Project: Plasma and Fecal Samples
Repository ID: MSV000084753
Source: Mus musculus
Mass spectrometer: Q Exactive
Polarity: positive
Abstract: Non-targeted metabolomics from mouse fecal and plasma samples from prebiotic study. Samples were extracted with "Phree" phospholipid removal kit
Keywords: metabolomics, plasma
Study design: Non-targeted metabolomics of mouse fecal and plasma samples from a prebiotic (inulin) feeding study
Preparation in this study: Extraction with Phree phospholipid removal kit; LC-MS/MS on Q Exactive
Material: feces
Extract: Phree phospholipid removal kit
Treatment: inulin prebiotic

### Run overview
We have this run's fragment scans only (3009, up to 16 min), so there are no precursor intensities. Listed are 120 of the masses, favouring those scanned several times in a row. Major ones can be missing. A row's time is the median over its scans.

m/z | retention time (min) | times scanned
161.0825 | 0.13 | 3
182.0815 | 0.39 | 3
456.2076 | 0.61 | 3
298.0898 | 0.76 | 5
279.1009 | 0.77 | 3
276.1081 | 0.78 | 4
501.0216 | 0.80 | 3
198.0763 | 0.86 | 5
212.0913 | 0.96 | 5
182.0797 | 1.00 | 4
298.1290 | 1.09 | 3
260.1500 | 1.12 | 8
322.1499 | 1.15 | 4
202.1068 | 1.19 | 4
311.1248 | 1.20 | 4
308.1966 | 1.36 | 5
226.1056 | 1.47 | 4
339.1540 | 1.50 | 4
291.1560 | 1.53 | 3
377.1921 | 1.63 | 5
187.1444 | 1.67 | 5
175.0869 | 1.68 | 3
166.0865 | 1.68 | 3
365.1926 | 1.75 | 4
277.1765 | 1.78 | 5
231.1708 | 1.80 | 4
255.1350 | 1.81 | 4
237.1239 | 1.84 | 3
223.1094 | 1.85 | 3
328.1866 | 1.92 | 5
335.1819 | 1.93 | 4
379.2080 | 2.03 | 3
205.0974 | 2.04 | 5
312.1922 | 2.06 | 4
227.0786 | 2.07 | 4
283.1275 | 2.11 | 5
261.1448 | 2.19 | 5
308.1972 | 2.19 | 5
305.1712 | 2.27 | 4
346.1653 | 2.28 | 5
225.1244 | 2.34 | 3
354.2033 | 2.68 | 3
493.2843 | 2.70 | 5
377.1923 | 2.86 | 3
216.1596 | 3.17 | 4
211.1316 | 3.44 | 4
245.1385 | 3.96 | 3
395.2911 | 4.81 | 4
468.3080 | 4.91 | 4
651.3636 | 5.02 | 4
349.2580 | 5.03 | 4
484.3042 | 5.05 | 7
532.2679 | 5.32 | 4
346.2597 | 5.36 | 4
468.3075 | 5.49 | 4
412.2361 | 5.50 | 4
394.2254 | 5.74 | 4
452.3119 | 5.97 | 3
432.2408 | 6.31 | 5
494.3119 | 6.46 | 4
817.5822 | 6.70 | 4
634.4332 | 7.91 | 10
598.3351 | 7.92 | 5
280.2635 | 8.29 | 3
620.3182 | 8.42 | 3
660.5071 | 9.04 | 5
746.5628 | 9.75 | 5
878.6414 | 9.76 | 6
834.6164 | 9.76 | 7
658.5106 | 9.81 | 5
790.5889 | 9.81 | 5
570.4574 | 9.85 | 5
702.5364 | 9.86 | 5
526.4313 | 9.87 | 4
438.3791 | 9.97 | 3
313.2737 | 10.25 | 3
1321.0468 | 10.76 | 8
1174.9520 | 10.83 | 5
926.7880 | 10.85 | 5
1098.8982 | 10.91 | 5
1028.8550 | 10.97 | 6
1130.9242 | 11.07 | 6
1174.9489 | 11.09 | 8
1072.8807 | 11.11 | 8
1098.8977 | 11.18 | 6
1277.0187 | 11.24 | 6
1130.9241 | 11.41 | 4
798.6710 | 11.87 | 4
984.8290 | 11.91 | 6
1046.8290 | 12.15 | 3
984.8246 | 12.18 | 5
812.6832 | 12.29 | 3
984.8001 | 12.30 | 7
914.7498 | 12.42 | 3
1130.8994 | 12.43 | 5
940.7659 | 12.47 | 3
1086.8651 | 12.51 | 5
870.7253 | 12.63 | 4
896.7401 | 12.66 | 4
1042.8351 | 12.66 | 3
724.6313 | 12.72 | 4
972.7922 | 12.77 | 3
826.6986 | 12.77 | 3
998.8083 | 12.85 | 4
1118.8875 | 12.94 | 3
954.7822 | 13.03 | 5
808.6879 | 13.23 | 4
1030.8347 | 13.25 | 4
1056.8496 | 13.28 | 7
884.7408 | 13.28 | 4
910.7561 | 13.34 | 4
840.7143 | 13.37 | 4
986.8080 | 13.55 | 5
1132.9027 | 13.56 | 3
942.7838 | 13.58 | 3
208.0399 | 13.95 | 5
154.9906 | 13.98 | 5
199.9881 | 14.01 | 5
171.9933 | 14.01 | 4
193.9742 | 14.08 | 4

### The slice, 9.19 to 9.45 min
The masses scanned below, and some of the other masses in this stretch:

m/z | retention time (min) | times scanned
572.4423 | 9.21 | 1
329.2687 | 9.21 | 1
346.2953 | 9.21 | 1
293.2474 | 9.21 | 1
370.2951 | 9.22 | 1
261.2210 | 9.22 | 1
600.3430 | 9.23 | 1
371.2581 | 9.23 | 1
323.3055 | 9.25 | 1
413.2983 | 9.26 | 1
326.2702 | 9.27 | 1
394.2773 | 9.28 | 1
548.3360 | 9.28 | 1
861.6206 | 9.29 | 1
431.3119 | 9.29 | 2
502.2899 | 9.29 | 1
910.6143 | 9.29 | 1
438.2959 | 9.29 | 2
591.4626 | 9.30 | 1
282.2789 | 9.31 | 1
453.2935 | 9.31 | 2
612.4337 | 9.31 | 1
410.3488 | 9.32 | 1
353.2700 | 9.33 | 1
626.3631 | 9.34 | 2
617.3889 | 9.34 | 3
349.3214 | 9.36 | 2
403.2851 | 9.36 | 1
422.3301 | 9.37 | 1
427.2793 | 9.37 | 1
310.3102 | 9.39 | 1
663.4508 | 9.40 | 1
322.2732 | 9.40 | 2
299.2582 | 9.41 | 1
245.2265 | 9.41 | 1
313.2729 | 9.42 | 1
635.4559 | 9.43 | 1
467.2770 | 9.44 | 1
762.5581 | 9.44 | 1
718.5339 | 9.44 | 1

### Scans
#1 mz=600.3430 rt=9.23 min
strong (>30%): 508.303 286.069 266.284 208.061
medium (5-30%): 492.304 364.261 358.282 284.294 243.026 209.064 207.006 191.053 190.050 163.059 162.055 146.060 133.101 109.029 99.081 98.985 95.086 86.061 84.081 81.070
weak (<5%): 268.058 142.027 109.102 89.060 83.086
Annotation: By mass alone: 133.101 C10H13+, 109.029 C6H5O2+, 99.081 C6H11O+, 95.086 C7H11+, 86.061 C4H8NO+, 84.081 C5H10N+, 81.070 C6H9+. No formula scored well. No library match.

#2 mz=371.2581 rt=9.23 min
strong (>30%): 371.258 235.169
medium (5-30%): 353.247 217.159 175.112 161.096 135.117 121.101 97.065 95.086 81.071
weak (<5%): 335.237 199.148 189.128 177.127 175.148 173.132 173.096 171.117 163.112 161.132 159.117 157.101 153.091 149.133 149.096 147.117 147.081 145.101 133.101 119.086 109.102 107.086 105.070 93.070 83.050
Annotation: Likely 3-oxochola-4,6-dien-24-oate, CC(CCC(=O)O)C1CCC2C3C=CC4=CC(=O)CCC4(C)C3CCC12C (C24H34O3, [M+H]+). Class: Steroids and steroid derivatives.
Peak assignments: 371.258 precursor; 353.247 C24H33O2+; 335.237 C24H31O+; 235.169 C15H23O2+; 217.159 C15H21O+; 199.148 C15H19+; 189.128 C13H17O+; 177.127 C12H17O+; 175.148 C13H19+; 175.112 C12H15O+; 173.132 C13H17+; 173.096 C12H13O+; 171.117 C13H15+; 163.112 C11H15O+; 161.132 C12H17+; 161.096 C11H13O+; 159.117 C12H15+; 157.101 C12H13+; 153.091 C9H13O2+; 149.133 C11H17+; 149.096 C10H13O+; 147.117 C11H15+; 147.081 C10H11O+; 145.101 C11H13+; 135.117 C10H15+; 133.101 C10H13+; 121.101 C9H13+; 119.086 C9H11+; 109.102 C8H13+; 107.086 C8H11+; 105.070 C8H9+; 97.065 C6H9O+; 95.086 C7H11+; 93.070 C7H9+; 83.050 C5H7O+; 81.071 C6H9+
Structure candidates for C24H34O3 [M+H]+, most likely first: 0.86 3-oxochola-4,6-dien-24-oate, CC(CCC(=O)O)C1CCC2C3C=CC4=CC(=O)CCC4(C)C3CCC12C; 0.03 C=CCC1CC2=CC(=O)CCC2(C)C2CCC3(C)C(CC(=O)O)CCC3C12; 0.11 other

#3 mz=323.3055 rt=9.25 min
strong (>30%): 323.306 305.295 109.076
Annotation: The ion is C20H39N2O+.
Peak assignments: 323.306 precursor; 305.295 C20H37N2+; 109.076 C6H9N2+

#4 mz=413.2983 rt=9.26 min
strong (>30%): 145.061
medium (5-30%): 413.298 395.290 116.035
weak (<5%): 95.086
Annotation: By mass alone: 145.061 C5H9N2O3+, 116.035 C4H6NO3+. No formula scored well. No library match.

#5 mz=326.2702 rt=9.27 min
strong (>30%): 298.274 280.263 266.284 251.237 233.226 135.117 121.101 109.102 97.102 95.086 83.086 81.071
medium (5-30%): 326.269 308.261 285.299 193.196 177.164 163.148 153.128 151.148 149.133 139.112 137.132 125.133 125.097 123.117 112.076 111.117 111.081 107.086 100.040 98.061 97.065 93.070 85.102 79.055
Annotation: The ion is C19H36NO3+.
Peak assignments: 326.269 precursor; 298.274 C18H36NO2+; 280.263 C18H34NO+; 251.237 C17H31O+; 233.226 C17H29+; 193.196 C14H25+; 177.164 C13H21+; 163.148 C12H19+; 153.128 C10H17O+; 151.148 C11H19+; 149.133 C11H17+; 139.112 C9H15O+; 137.132 C10H17+; 135.117 C10H15+; 125.133 C9H17+; 125.097 C8H13O+; 123.117 C9H15+; 121.101 C9H13+; 112.076 C6H10NO+; 111.117 C8H15+; 111.081 C7H11O+; 109.102 C8H13+; 107.086 C8H11+; 100.040 C4H6NO2+; 98.061 C5H8NO+; 97.102 C7H13+; 97.065 C6H9O+; 95.086 C7H11+; 93.070 C7H9+; 85.102 C6H13+; 83.086 C6H11+; 81.071 C6H9+; 79.055 C6H7+

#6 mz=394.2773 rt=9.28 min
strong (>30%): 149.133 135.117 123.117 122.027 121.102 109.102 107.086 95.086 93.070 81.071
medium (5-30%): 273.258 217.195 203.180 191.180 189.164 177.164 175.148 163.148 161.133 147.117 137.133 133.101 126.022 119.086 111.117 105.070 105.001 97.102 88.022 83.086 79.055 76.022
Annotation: [M+H]+ of C23H39NO2S; best candidate, uncertain: S-geranylgeranyl-cysteine, CC(C)=CCCC(C)=CCCC(C)=CCCC(C)=CCSCC(N)C(=O)O. Class: Prenol lipids.
Peak assignments: 273.258 C20H33+; 217.195 C16H25+; 203.180 C15H23+; 191.180 C14H23+; 189.164 C14H21+; 177.164 C13H21+; 175.148 C13H19+; 163.148 C12H19+; 161.133 C12H17+; 149.133 C11H17+; 147.117 C11H15+; 137.133 C10H17+; 135.117 C10H15+; 133.101 C10H13+; 123.117 C9H15+; 122.027 C3H8NO2S+; 121.102 C9H13+; 119.086 C9H11+; 111.117 C8H15+; 109.102 C8H13+; 107.086 C8H11+; 105.070 C8H9+; 105.001 C3H5O2S+; 97.102 C7H13+; 95.086 C7H11+; 93.070 C7H9+; 88.022 C3H6NS+; 83.086 C6H11+; 81.071 C6H9+; 79.055 C6H7+; 76.022 C2H6NS+
Structure candidates for C23H39NO2S [M+H]+, most likely first: 0.59 S-geranylgeranyl-cysteine, CC(C)=CCCC(C)=CCCC(C)=CCCC(C)=CCSCC(N)C(=O)O; 0.06 CC(C)=CCCC(C)=CCC(C=C(C)CCC=C(C)C)SCC(N)C(=O)O; 0.05 CC(C)=CCCC(C)=CCCC(C)=CCCC(C)=CCNC(CS)C(=O)O; 0.03 CC(C)=CCCC(C)=CCCC(C)=CCCC(C)=CCOC(=O)C(N)CS; 0.27 other

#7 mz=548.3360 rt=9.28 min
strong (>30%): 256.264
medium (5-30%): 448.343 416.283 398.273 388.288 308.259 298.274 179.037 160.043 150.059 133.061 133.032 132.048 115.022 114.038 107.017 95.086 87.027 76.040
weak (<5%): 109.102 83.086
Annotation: Ion formula probably C26H50N3O7S+.
Peak assignments: 416.283 C22H42NO4S+; 398.273 C22H40NO3S+; 388.288 C21H42NO3S+; 308.259 C19H34NO2+; 298.274 C18H36NO2+; 256.264 C16H34NO+; 179.037 C6H11O4S+; 160.043 C6H10NO2S+; 150.059 C5H12NO2S+; 133.061 C4H9N2O3+; 133.032 C5H9O2S+; 132.048 C5H10NOS+; 115.022 C5H7OS+; 114.038 C5H8NS+; 109.102 C8H13+; 107.017 C3H7O2S+; 95.086 C7H11+; 87.027 C4H7S+; 83.086 C6H11+; 76.040 C2H6NO2+

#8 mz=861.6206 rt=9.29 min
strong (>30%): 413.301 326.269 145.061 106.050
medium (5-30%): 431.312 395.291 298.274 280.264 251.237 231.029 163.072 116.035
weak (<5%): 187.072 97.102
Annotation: The ion is C44H85N4O12+. Class: Carboxylic acids and derivatives.
Peak assignments: 431.312 C22H43N2O6+; 413.301 C22H41N2O5+; 395.291 C22H39N2O4+; 326.269 C19H36NO3+; 298.274 C18H36NO2+; 280.264 C18H34NO+; 251.237 C17H31O+; 231.029 C12H7O5+; 187.072 C7H11N2O4+; 163.072 C5H11N2O4+; 145.061 C5H9N2O3+; 116.035 C4H6NO3+; 106.050 C3H8NO3+; 97.102 C7H13+

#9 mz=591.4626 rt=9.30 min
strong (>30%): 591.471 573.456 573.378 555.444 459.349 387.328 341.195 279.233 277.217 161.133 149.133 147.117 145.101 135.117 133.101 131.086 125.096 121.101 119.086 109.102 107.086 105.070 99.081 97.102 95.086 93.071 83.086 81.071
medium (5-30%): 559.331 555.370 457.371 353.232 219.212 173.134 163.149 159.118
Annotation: The ion is C36H63O6+.
Peak assignments: 555.444 C36H59O4+; 459.349 C29H47O4+; 387.328 C26H43O2+; 353.232 C20H33O5+; 279.233 C18H31O2+; 277.217 C18H29O2+; 219.212 C16H27+; 173.134 C13H17+; 163.149 C12H19+; 161.133 C12H17+; 159.118 C12H15+; 149.133 C11H17+; 147.117 C11H15+; 145.101 C11H13+; 135.117 C10H15+; 133.101 C10H13+; 131.086 C10H11+; 125.096 C8H13O+; 121.101 C9H13+; 119.086 C9H11+; 109.102 C8H13+; 107.086 C8H11+; 105.070 C8H9+; 99.081 C6H11O+; 97.102 C7H13+; 95.086 C7H11+; 93.071 C7H9+; 83.086 C6H11+; 81.071 C6H9+

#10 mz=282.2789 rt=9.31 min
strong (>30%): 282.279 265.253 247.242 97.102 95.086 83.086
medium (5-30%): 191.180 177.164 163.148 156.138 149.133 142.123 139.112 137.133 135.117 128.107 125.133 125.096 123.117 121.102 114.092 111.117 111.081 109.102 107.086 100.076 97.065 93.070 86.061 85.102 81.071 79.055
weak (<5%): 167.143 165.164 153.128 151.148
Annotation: The ion is C18H36NO+. Class: Fatty Acyls.
Peak assignments: 282.279 precursor; 265.253 C18H33O+; 247.242 C18H31+; 167.143 C11H19O+; 165.164 C12H21+; 156.138 C9H18NO+; 153.128 C10H17O+; 151.148 C11H19+; 149.133 C11H17+; 142.123 C8H16NO+; 139.112 C9H15O+; 137.133 C10H17+; 135.117 C10H15+; 128.107 C7H14NO+; 125.133 C9H17+; 125.096 C8H13O+; 123.117 C9H15+; 121.102 C9H13+; 114.092 C6H12NO+; 111.117 C8H15+; 111.081 C7H11O+; 109.102 C8H13+; 107.086 C8H11+; 100.076 C5H10NO+; 97.102 C7H13+; 97.065 C6H9O+; 95.086 C7H11+; 93.070 C7H9+; 86.061 C4H8NO+; 85.102 C6H13+; 83.086 C6H11+; 81.071 C6H9+; 79.055 C6H7+

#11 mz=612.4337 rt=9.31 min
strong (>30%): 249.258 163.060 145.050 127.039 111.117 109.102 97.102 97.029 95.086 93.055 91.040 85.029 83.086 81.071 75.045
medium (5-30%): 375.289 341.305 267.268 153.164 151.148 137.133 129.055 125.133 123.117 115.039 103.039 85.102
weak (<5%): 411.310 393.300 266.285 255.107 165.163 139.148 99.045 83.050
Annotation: Likely formula C30H58O11 ([M+NH4]+, ion C30H62NO11+).
Peak assignments: 341.305 C21H41O3+; 267.268 C18H35O+; 266.285 C18H36N+; 255.107 C9H19O8+; 249.258 C18H33+; 165.163 C12H21+; 163.060 C6H11O5+; 153.164 C11H21+; 151.148 C11H19+; 145.050 C6H9O4+; 139.148 C10H19+; 137.133 C10H17+; 129.055 C6H9O3+; 127.039 C6H7O3+; 125.133 C9H17+; 123.117 C9H15+; 115.039 C5H7O3+; 111.117 C8H15+; 109.102 C8H13+; 103.039 C4H7O3+; 99.045 C5H7O2+; 97.102 C7H13+; 97.029 C5H5O2+; 95.086 C7H11+; 93.055 C3H9O3+; 91.040 C3H7O3+; 85.102 C6H13+; 85.029 C4H5O2+; 83.086 C6H11+; 83.050 C5H7O+; 81.071 C6H9+; 75.045 C3H7O2+

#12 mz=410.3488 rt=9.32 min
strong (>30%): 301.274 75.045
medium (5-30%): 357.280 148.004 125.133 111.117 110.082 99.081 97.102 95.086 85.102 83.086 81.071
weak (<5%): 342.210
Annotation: By mass alone: 125.133 C9H17+, 111.117 C8H15+, 99.081 C6H11O+, 97.102 C7H13+, 95.086 C7H11+, 85.102 C6H13+, 83.086 C6H11+, 81.071 C6H9+, 75.045 C3H7O2+. No formula scored well. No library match.

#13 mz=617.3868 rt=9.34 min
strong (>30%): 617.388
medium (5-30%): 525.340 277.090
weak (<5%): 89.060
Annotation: Elutes with scan 11, and the two masses fit one molecule, C30H58O11, as [M+NH4]+ there and [M+Na]+ here. So this ion is probably C30H58NaO11+.
Peak assignments: 617.388 precursor; 525.340 C27H50NaO8+; 277.090 C9H18NaO8+; 89.060 C4H9O2+

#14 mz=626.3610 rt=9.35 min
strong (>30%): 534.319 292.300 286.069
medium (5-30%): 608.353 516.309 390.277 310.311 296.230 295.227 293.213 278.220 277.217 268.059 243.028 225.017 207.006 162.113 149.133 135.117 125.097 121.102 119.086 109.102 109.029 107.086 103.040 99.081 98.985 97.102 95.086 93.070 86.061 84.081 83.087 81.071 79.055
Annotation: By mass alone: 149.133 C11H17+, 135.117 C10H15+, 125.097 C8H13O+, 121.102 C9H13+, 119.086 C9H11+, 109.102 C8H13+, 109.029 C6H5O2+, 107.086 C8H11+, 103.040 C4H7O3+, 99.081 C6H11O+, 97.102 C7H13+, 95.086 C7H11+, 93.070 C7H9+, 86.061 C4H8NO+, 84.081 C5H10N+, 81.071 C6H9+. No formula scored well. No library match.

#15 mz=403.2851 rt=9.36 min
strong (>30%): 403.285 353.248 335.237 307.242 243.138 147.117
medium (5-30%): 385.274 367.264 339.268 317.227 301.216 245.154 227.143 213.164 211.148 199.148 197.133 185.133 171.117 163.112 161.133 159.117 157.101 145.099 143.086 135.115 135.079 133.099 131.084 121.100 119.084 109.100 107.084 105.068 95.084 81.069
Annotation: The ion is C25H39O4+. Class: Steroids and steroid derivatives.
Peak assignments: 403.285 precursor; 385.274 C25H37O3+; 367.264 C25H35O2+; 353.248 C24H33O2+; 339.268 C24H35O+; 335.237 C24H31O+; 317.227 C24H29+; 307.242 C23H31+; 301.216 C20H29O2+; 245.154 C16H21O2+; 243.138 C16H19O2+; 227.143 C16H19O+; 213.164 C16H21+; 211.148 C16H19+; 199.148 C15H19+; 197.133 C15H17+; 185.133 C14H17+; 171.117 C13H15+; 163.112 C11H15O+; 161.133 C12H17+; 159.117 C12H15+; 157.101 C12H13+; 147.117 C11H15+; 143.086 C11H11+

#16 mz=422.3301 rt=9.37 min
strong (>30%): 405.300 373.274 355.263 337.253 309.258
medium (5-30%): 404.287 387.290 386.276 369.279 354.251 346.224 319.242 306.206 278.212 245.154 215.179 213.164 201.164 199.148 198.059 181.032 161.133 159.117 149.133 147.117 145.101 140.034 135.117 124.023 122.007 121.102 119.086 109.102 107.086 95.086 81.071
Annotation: By mass alone: 161.133 C12H17+, 159.117 C12H15+, 149.133 C11H17+, 147.117 C11H15+, 145.101 C11H13+, 140.034 C6H6NO3+, 135.117 C10H15+, 121.102 C9H13+, 119.086 C9H11+, 109.102 C8H13+, 107.086 C8H11+, 95.086 C7H11+, 81.071 C6H9+. No formula scored well. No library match.

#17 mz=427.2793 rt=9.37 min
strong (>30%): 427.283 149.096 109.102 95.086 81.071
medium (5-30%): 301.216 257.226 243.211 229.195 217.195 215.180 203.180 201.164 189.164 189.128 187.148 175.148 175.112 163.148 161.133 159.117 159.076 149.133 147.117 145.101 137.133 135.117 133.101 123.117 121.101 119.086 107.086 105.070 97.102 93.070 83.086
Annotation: Likely formula C25H40O4 ([M+Na]+, ion C25H40NaO4+).
Peak assignments: 427.283 precursor; 257.226 C19H29+; 243.211 C18H27+; 229.195 C17H25+; 217.195 C16H25+; 215.180 C16H23+; 203.180 C15H23+; 201.164 C15H21+; 189.164 C14H21+; 189.128 C13H17O+; 187.148 C14H19+; 175.148 C13H19+; 175.112 C12H15O+; 163.148 C12H19+; 161.133 C12H17+; 159.117 C12H15+; 149.133 C11H17+; 149.096 C10H13O+; 147.117 C11H15+; 145.101 C11H13+; 137.133 C10H17+; 135.117 C10H15+; 133.101 C10H13+; 123.117 C9H15+; 121.101 C9H13+; 119.086 C9H11+; 109.102 C8H13+; 107.086 C8H11+; 105.070 C8H9+; 97.102 C7H13+; 95.086 C7H11+; 93.070 C7H9+; 83.086 C6H11+; 81.071 C6H9+

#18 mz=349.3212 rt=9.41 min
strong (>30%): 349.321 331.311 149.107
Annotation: Likely formula C22H40N2O ([M+H]+, ion C22H41N2O+).
Peak assignments: 349.321 precursor; 331.311 C22H39N2+; 149.107 C9H13N2+

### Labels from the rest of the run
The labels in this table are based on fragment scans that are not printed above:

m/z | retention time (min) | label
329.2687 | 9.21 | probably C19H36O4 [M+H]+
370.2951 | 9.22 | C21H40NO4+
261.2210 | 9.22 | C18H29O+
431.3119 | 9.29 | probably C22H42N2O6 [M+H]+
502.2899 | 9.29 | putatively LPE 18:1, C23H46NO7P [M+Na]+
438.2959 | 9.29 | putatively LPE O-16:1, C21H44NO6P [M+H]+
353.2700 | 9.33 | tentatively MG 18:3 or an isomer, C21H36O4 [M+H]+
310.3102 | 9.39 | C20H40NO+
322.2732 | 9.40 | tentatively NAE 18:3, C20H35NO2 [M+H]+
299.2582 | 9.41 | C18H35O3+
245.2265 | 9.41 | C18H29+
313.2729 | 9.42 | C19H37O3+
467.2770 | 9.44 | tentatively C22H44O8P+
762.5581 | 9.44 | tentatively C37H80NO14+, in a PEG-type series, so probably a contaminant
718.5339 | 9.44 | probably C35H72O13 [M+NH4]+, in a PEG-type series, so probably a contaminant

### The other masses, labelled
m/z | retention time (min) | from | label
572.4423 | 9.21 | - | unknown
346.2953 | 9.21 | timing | probably [M+NH4]+ of the molecule that gives 329.2687 (C19H36O4)
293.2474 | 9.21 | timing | probably [M+H-2H2O]+ of the molecule that gives 329.2687 (C19H36O4)
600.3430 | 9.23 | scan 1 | unknown
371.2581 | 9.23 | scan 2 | likely 3-oxochola-4,6-dien-24-oate, C24H34O3 [M+H]+
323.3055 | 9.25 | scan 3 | C20H39N2O+
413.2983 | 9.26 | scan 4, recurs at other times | unknown (perhaps background, or a peak's tail)
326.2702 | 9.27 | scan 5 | C19H36NO3+
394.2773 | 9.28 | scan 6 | tentatively S-geranylgeranyl-cysteine, C23H39NO2S [M+H]+
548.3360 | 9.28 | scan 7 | tentatively C26H50N3O7S+
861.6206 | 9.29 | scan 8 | C44H85N4O12+
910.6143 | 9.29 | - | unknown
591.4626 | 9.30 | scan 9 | C36H63O6+
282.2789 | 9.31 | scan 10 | C18H36NO+
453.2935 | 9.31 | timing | probably [M+Na]+ of the molecule that gives 431.3119 (C22H42N2O6)
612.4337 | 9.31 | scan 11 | probably C30H58O11 [M+NH4]+
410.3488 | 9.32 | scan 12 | unknown
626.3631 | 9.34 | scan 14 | unknown
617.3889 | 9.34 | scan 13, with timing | probably [M+Na]+ of the molecule that gives 612.4337 (C30H58O11)
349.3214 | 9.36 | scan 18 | probably C22H40N2O [M+H]+
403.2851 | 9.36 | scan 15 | C25H39O4+
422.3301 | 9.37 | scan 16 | unknown
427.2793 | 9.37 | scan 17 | probably C25H40O4 [M+Na]+
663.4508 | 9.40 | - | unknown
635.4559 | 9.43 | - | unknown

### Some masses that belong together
- At 9.21 min, 3 masses probably come from one molecule, C19H36O4: 329.2687 [M+H]+, 346.2953 [M+NH4]+ and 293.2474 [M+H-2H2O]+.
- At 9.29 min, 2 masses probably come from one molecule, C22H42N2O6: 431.3119 [M+H]+ and 453.2935 [M+Na]+.
- At 9.31 min, 2 masses probably come from one molecule, C30H58O11: 612.4337 [M+NH4]+ and 617.3889 [M+Na]+.